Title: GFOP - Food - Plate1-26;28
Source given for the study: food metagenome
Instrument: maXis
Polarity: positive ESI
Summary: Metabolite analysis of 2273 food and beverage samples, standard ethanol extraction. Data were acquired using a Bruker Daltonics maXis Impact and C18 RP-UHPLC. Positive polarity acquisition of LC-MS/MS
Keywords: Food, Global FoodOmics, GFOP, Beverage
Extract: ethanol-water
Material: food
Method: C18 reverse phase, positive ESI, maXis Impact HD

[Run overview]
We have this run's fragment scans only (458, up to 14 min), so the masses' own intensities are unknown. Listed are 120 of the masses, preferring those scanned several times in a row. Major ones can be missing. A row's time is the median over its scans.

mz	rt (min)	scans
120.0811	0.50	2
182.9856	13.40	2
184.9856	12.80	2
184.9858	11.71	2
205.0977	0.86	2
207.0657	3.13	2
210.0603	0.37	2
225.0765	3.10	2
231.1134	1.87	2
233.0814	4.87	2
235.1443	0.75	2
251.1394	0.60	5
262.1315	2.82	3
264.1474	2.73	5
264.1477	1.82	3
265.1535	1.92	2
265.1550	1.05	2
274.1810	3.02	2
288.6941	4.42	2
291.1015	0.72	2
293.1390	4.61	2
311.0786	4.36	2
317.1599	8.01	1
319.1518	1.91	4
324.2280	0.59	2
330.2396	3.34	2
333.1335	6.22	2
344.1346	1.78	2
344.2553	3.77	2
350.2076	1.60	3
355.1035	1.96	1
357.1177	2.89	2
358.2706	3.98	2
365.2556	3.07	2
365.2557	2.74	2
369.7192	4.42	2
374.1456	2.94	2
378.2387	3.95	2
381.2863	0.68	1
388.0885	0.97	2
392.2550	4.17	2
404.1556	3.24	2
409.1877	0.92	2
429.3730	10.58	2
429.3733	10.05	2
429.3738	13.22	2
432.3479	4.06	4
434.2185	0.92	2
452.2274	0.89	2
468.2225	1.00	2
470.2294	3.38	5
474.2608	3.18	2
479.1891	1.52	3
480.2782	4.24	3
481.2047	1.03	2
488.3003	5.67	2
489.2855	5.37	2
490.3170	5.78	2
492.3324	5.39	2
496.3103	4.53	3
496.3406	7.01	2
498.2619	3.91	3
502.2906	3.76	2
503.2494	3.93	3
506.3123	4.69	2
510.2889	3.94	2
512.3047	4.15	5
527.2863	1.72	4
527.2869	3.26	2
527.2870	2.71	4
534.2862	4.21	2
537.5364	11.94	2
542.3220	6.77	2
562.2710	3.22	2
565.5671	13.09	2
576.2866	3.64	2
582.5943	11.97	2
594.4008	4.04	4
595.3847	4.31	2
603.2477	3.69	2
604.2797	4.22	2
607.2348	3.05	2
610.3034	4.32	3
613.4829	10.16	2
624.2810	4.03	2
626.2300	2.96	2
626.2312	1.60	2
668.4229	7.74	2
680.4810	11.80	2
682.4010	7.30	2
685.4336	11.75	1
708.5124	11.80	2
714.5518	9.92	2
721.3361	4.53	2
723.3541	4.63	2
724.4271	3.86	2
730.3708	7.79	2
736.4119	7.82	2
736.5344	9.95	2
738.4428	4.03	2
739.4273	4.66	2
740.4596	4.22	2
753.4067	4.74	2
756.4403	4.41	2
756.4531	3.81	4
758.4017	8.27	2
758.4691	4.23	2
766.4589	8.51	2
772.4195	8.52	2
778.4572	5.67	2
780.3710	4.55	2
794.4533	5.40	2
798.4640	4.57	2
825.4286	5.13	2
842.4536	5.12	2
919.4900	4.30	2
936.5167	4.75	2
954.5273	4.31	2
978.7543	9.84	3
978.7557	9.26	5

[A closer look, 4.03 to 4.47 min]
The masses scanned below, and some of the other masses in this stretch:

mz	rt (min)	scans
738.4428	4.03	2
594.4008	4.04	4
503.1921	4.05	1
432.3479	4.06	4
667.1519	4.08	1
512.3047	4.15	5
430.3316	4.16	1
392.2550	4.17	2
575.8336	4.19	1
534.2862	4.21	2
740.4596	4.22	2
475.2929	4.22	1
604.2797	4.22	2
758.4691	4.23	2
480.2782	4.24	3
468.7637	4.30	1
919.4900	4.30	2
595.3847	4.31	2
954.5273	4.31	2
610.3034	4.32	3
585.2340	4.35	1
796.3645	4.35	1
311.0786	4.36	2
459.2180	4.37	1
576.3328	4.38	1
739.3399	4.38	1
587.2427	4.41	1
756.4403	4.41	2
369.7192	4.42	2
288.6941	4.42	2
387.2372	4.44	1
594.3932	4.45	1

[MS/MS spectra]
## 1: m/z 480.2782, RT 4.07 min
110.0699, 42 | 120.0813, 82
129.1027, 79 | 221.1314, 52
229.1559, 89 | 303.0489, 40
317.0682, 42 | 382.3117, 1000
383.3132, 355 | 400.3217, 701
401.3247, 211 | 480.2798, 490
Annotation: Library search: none. No confident formula. Precursor loses SO3 to 400.3217. Low-mass fragments fit 129.1027 C6H13N2O+, 120.0813 C8H10N+.

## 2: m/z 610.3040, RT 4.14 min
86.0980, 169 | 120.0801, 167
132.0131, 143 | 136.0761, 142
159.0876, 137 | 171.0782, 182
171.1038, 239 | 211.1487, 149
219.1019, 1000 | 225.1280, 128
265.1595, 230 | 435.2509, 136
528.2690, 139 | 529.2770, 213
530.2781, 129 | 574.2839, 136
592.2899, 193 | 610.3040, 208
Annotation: Best ion formula, uncertain: C35H40N5O5+. (p = 0.58).
Fragment ions: 136.0761 C8H10NO+; 159.0876 C5H11N4O2+; 211.1487 C16H19+; 219.1019 C13H15O3+; 225.1280 C16H17O+; 265.1595 C19H21O+; 435.2509 C21H33N5O5+•; 530.2781 C30H36N5O4+ (C5H4O lost); 574.2839 C35H36N5O3+ (2 H2O lost); 610.3040 C35H40N5O5+ precursor

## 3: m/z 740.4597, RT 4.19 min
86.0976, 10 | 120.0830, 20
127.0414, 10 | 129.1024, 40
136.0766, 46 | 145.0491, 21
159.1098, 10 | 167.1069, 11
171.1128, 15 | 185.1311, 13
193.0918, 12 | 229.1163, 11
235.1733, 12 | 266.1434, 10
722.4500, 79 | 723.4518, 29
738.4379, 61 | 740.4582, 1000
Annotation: Best ion formula, uncertain: C35H62N7O10+. A better scan would help confirm this. (p = 0.51).
Fragment ions: 86.0976 C5H12N+; 127.0414 C9H5N+•; 129.1024 C6H13N2O+; 136.0766 C8H10NO+; 167.1069 C10H15O2+; 171.1128 C8H15N2O2+; 229.1163 C5H17N4O6+; 266.1434 C17H18N2O+•; 722.4500 C35H60N7O9+ (H2O lost); 740.4582 C35H62N7O10+ precursor

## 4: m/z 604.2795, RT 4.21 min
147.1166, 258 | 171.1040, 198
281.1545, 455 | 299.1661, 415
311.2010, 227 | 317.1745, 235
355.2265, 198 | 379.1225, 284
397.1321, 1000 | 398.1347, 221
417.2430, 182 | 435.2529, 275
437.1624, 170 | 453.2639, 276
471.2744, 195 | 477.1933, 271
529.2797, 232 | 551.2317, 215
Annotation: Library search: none. No confident formula. Low-mass fragments fit 147.1166 C11H15+.

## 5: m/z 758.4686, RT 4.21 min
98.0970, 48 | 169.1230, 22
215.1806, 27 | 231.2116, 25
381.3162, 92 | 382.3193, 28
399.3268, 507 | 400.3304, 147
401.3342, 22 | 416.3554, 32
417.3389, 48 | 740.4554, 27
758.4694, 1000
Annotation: Likely formula C39H64O13 ([M+NH4]+, ion C39H68NO13+). (p = 0.90). Class: Steroids and steroid derivatives.
Fragment ions: 169.1230 C10H17O2+; 215.1806 C16H23+; 231.2116 C17H27+; 381.3162 C27H41O+; 399.3268 C27H43O2+; 416.3554 C27H46NO2+; 417.3389 C27H45O3+; 758.4694 C39H68NO13+ precursor
Candidates for C39H64O13 [M+NH4]+, with the chance of each: 0.15 CC1=C(CCC(C)COC2OC(CO)C(O)C(O)C2O)OC2CC3C4CCC5CC(OC6OC(CO)C(O)C(O)C6O)CCC5(C)C4CCC3(C)C12 (in silico); 0.07 tiqueside, CC1CCC2(OC1)OC1CC3C4CCC5CC(OC6OC(CO)C(OC7OC(CO)C(O)C(O)C7O)C(O)C6O)CCC5(C)C4CCC3(C)C1C2C; 0.03 CC1=C(CCC(C)CO)OC2CC3C4CCC5CC(OC6OC(CO)C(O)C(O)C6OC6OC(CO)C(O)C(O)C6O)CCC5(C)C4CCC3(C)C12; 0.75 something else

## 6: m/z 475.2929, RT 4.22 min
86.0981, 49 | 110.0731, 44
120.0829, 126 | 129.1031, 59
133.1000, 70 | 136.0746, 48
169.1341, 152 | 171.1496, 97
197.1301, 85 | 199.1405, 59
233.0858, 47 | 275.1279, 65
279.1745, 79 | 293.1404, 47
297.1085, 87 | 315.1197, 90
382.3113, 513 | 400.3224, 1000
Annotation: Ion formula C25H39N4O5+; adduct and structure open. A better scan would help confirm this. Much of the strong signal is not assigned to this ion.

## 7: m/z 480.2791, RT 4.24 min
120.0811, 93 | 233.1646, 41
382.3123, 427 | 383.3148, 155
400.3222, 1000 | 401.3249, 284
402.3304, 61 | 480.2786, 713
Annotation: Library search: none. Tentative formulas, best first: C26H42NO5S+ 0.53. If C26H42NO5S+: fragment formulas: 400.3222 C26H42NO2+, 382.3123 C26H40NO+, 120.0811 C8H10N+. Precursor loses SO3 to 400.3222.

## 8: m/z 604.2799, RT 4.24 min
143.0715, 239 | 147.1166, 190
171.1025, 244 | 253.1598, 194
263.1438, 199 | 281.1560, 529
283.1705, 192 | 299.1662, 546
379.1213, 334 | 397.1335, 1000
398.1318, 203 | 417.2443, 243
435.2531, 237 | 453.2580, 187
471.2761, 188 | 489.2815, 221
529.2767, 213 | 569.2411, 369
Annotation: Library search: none. No confident formula. Low-mass fragments fit 171.1025 C9H15O3+, 147.1166 C11H15+, 143.0715 C7H11O3+.

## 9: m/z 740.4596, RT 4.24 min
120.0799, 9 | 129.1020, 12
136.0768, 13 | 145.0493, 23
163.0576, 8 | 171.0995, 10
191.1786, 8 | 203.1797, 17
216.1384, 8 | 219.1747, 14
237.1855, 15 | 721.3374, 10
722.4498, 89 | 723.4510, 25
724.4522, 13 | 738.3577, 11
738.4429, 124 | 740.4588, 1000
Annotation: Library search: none. No confident formula. Precursor loses H2O to 722.4498. Low-mass fragments fit 136.0768 C8H10NO+.

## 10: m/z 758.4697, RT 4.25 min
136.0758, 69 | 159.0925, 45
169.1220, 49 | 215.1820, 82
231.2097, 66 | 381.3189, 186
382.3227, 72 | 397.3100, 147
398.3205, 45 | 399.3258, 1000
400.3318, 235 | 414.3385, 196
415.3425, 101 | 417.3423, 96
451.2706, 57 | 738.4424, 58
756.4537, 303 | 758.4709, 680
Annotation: Likely formula C39H64O13 ([M+NH4]+, ion C39H68NO13+). (p = 0.88). Class: Steroids and steroid derivatives.
Fragment ions: 169.1220 C10H17O2+; 397.3100 C27H41O2+; 399.3258 C27H43O2+; 414.3385 C27H44NO2+; 415.3425 C24H47O5+; 451.2706 C25H39O7+; 758.4709 C39H68NO13+ precursor
Candidates for C39H64O13 [M+NH4]+, with the chance of each: 0.15 CC1=C(CCC(C)COC2OC(CO)C(O)C(O)C2O)OC2CC3C4CCC5CC(OC6OC(CO)C(O)C(O)C6O)CCC5(C)C4CCC3(C)C12 (in silico); 0.07 tiqueside, CC1CCC2(OC1)OC1CC3C4CCC5CC(OC6OC(CO)C(OC7OC(CO)C(O)C(O)C7O)C(O)C6O)CCC5(C)C4CCC3(C)C1C2C; 0.03 CC1=C(CCC(C)CO)OC2CC3C4CCC5CC(OC6OC(CO)C(O)C(O)C6OC6OC(CO)C(O)C(O)C6O)CCC5(C)C4CCC3(C)C12; 0.75 something else

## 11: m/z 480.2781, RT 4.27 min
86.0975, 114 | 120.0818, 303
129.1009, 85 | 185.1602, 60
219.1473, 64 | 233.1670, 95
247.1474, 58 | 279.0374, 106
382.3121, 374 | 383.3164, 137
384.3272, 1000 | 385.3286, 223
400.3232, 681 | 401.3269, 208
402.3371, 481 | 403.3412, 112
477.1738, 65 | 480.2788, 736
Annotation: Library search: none. No confident formula. Precursor loses SO3 to 400.3232. Low-mass fragments fit 120.0818 C8H10N+, 86.0975 C5H12N+. Possible markers: 120.0818 (phenylalanine immonium).

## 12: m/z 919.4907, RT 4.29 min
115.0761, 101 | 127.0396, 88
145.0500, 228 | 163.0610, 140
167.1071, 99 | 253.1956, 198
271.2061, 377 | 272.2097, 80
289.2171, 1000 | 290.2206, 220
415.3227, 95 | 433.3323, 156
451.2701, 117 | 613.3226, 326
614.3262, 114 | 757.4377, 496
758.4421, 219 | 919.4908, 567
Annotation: Ion formula C45H75O19+; adduct and structure open. (p = 0.95).
Fragment ions: 115.0761 C6H11O2+; 127.0396 C6H7O3+; 145.0500 C6H9O4+; 163.0610 C6H11O5+; 167.1071 C10H15O2+; 253.1956 C19H25+; 271.2061 C19H27O+; 289.2171 C19H29O2+; 415.3227 C27H43O3+; 433.3323 C27H45O4+; 451.2701 C25H39O7+; 613.3226 C31H49O12+; 757.4377 C39H65O14+; 919.4908 C45H75O19+ precursor

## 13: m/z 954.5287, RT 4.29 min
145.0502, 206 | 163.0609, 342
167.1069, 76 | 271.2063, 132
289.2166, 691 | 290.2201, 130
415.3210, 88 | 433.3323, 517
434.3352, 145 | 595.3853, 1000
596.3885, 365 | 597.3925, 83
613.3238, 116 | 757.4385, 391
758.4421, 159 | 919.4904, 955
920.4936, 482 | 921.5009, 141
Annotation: Tentatively CC(CCC1(O)OC2CC3C4CCC5CC(OC6OC(CO)C(O)C(O)C6OC6OC(CO)C(O)C(O)C6O)CC(O)C5(C)C4CCC3(C)C2C1C)COC1OC(CO)C(O)C(O)C1O or a related isomer (C45H76O20, [M+NH4]+). (p = 0.52).
Fragment ions: 145.0502 C6H9O4+; 163.0609 C6H11O5+; 167.1069 C10H15O2+; 271.2063 C19H27O+; 289.2166 C19H29O2+; 415.3210 C27H43O3+; 433.3323 C27H45O4+; 595.3853 C33H55O9+; 613.3238 C31H49O12+; 757.4385 C39H65O14+; 919.4904 C45H75O19+ (H2O + NH3 lost); 921.5009 C44H75NO19+•

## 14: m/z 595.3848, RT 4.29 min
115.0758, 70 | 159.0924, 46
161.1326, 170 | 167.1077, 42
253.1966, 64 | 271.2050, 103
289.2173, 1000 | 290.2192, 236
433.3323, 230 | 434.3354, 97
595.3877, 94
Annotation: Likely formula C33H54O9 ([M+H]+, ion C33H55O9+). (p = 0.93).
Fragment ions: 115.0758 C6H11O2+; 161.1326 C12H17+; 167.1077 C10H15O2+; 253.1966 C19H25+; 289.2173 C19H29O2+; 433.3323 C27H45O4+; 595.3877 C33H55O9+ precursor

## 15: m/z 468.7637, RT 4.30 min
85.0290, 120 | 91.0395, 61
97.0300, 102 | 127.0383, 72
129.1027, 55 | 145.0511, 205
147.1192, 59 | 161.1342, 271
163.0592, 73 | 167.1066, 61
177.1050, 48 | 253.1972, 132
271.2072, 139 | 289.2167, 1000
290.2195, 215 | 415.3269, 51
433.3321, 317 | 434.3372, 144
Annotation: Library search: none. No confident formula. Low-mass fragments fit 129.1027 C6H13N2O+, 91.0395 C3H7O3+, 85.0290 C4H5O2+.

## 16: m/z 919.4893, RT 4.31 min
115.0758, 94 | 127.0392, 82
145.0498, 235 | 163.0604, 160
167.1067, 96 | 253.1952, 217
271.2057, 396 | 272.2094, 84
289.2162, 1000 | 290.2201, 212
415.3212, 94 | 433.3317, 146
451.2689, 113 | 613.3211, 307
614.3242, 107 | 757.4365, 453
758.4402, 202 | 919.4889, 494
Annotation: Appears at about the same time as scan 13, and the two masses fit one molecule, C45H76O20, as [M+NH4]+ there and [M+H-H2O]+ here. That would make the ion C45H75O19+.
Fragment ions: 115.0758 C6H11O2+; 127.0392 C6H7O3+; 145.0498 C6H9O4+; 163.0604 C6H11O5+; 167.1067 C10H15O2+; 253.1952 C19H25+; 271.2057 C19H27O+; 289.2162 C19H29O2+; 415.3212 C27H43O3+; 433.3317 C27H45O4+; 451.2689 C25H39O7+; 613.3211 C31H49O12+; 757.4365 C39H65O14+; 919.4889 C45H75O19+ precursor

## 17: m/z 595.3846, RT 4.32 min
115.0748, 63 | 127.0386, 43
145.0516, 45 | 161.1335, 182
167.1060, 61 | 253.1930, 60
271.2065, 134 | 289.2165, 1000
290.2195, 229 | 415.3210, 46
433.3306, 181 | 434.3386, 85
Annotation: Likely formula C33H54O9 ([M+H]+, ion C33H55O9+). A better scan would help confirm this. (p = 0.85).
Fragment ions: 115.0748 C6H11O2+; 127.0386 C6H7O3+; 161.1335 C12H17+; 271.2065 C19H27O+; 289.2165 C19H29O2+; 415.3210 C27H43O3+

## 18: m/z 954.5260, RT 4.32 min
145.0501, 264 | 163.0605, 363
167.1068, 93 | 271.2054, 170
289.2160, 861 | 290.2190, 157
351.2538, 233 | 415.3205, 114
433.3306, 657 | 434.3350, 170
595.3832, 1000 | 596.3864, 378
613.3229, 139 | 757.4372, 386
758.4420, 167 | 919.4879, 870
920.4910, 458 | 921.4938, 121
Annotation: Ion formula C45H80NO20+; adduct and structure open.

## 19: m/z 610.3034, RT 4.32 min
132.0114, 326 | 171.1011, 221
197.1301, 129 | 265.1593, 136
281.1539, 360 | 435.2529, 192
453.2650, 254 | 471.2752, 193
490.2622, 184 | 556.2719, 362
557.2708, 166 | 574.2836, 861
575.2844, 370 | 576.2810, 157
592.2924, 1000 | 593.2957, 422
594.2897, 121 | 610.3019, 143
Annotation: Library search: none. No confident formula. Precursor loses H2O to 592.2924, 2 H2O to 574.2836, 3 H2O to 556.2719.

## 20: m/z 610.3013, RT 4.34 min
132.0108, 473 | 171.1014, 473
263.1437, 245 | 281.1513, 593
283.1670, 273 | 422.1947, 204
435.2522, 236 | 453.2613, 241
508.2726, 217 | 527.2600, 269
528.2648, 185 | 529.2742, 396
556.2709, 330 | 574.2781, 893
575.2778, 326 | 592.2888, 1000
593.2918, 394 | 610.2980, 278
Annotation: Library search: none. No confident formula. Precursor loses 3 H2O to 556.2709.

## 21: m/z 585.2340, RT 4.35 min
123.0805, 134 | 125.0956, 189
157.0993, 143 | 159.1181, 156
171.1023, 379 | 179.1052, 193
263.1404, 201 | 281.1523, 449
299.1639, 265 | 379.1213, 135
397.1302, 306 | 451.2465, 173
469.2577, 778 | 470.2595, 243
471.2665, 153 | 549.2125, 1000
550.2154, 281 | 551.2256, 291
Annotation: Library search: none. No confident formula. Precursor loses 2 H2O to 549.2125. Low-mass fragments fit 171.1023 C9H15O3+, 159.1181 C12H15+.

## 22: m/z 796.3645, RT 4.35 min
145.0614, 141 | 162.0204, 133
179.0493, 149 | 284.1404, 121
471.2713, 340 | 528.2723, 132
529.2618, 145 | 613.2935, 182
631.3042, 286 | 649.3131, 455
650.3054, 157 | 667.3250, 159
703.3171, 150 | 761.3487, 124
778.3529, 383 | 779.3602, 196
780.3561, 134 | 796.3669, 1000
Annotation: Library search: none. No confident formula. Precursor loses H2O to 778.3529, C5H7NO3 to 667.3250, C6H10O4 to 650.3054. Low-mass fragments fit 145.0614 C5H9N2O3+.

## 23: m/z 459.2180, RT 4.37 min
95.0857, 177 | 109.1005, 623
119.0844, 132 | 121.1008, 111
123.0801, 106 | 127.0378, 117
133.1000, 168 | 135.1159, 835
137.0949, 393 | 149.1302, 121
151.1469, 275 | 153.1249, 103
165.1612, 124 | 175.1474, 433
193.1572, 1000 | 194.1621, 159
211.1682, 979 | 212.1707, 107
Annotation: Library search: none. No confident formula. Low-mass fragments fit 121.1008 C9H13+, 95.0857 C7H11+.

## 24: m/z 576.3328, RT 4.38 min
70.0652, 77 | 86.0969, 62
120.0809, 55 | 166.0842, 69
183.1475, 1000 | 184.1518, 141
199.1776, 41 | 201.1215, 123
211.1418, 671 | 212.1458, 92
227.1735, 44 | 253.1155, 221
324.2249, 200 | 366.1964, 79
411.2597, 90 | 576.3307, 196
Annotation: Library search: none. No confident formula. Low-mass fragments fit 120.0809 C8H10N+, 86.0969 C5H12N+, 70.0652 C4H8N+.

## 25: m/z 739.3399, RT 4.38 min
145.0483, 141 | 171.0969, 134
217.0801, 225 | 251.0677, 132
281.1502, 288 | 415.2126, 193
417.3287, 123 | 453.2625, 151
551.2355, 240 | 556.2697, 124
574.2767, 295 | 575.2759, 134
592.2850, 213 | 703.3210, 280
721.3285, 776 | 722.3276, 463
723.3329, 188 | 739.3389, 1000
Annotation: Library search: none. No confident formula. Precursor loses H2O to 721.3285, 2 H2O to 703.3210.

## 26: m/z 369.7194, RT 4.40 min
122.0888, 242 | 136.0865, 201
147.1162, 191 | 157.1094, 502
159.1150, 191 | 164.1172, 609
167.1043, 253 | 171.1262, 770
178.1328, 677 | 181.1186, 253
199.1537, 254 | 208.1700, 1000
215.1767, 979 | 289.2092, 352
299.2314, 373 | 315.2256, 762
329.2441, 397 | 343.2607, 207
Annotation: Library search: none. No confident formula.

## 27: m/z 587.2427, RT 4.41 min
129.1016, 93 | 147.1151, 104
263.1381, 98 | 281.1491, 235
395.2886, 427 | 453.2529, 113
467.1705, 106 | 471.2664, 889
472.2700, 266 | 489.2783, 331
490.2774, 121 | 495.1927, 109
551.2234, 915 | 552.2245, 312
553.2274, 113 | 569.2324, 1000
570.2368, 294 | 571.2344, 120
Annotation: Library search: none. No confident formula. Precursor loses H2O to 569.2324, 2 H2O to 551.2234.

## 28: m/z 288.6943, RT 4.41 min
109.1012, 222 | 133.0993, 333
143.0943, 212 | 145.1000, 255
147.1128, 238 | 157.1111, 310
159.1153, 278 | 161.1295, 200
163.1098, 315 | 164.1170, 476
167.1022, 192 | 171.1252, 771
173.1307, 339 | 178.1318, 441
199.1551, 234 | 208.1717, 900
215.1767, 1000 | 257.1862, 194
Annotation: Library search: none. No confident formula.

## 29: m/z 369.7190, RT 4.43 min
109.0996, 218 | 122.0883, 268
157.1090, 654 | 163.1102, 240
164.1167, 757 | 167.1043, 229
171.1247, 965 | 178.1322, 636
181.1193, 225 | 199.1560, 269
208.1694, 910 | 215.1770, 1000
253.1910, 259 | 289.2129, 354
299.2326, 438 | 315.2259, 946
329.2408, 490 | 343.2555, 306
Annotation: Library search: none. No confident formula. Low-mass fragments fit 157.1090 C6H13N4O+.

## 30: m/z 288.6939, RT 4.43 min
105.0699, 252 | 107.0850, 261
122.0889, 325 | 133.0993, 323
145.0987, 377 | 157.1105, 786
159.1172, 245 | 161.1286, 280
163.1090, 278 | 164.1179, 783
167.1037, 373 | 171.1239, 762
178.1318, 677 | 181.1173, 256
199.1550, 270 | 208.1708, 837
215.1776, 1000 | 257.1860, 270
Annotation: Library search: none. No confident formula.

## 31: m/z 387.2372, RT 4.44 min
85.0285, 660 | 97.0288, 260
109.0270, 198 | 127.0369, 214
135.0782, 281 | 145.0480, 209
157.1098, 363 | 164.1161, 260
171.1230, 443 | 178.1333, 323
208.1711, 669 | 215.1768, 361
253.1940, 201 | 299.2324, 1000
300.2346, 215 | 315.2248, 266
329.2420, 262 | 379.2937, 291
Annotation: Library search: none. No confident formula. Low-mass fragments fit 97.0288 C5H5O2+, 85.0285 C4H5O2+.

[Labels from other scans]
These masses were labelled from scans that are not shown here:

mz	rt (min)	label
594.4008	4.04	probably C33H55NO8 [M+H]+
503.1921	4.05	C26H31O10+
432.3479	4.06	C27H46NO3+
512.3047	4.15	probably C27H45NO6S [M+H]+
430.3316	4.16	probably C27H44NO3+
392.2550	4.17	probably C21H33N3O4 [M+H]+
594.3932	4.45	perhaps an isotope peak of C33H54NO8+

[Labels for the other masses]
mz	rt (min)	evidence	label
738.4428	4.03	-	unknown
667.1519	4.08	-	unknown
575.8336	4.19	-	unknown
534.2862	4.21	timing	probably [M+Na]+ of the molecule that gives 512.3047 (C27H45NO6S)
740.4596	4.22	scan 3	tentatively C35H62N7O10+
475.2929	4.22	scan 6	probably C25H39N4O5+ (the spectrum may be mixed)
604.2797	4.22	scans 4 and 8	unknown
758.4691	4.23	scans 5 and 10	probably C39H64O13 [M+NH4]+
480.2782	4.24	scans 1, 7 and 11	unknown
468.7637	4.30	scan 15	unknown
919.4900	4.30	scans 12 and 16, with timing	probably [M+H-H2O]+ of the molecule that gives 954.5273 (C45H76O20)
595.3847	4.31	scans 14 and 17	probably C33H54O9 [M+H]+
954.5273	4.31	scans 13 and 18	tentatively CC(CCC1(O)OC2CC3C4CCC5CC(OC6OC(CO)C(O)C(O)C6OC6OC(CO)C(O)C(O)C6O)CC(O)C5(C)C4CCC3(C)C2C1C)COC1OC(CO)C(O)C(O)C1O or an isomer, C45H76O20 [M+NH4]+
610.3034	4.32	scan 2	tentatively C35H40N5O5+
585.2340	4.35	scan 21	unknown
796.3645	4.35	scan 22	unknown
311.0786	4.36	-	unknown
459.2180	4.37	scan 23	unknown
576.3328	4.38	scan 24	unknown
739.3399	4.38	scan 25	unknown
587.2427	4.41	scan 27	unknown
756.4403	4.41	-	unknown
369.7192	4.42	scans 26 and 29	unknown
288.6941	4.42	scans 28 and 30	unknown
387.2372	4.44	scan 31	unknown

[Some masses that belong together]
- At 4.15 min, 2 masses probably come from one molecule, C27H45NO6S: 512.3047 [M+H]+ and 534.2862 [M+Na]+.
- At 4.31 min, 2 masses probably come from one molecule, tentatively CC(CCC1(O)OC2CC3C4CCC5CC(OC6OC(CO)C(O)C(O)C6OC6OC(CO)C(O)C(O)C6O)CC(O)C5(C)C4CCC3(C)C2C1C)COC1OC(CO)C(O)C(O)C1O or an isomer (C45H76O20): 954.5273 [M+NH4]+ and 919.4900 [M+H-H2O]+.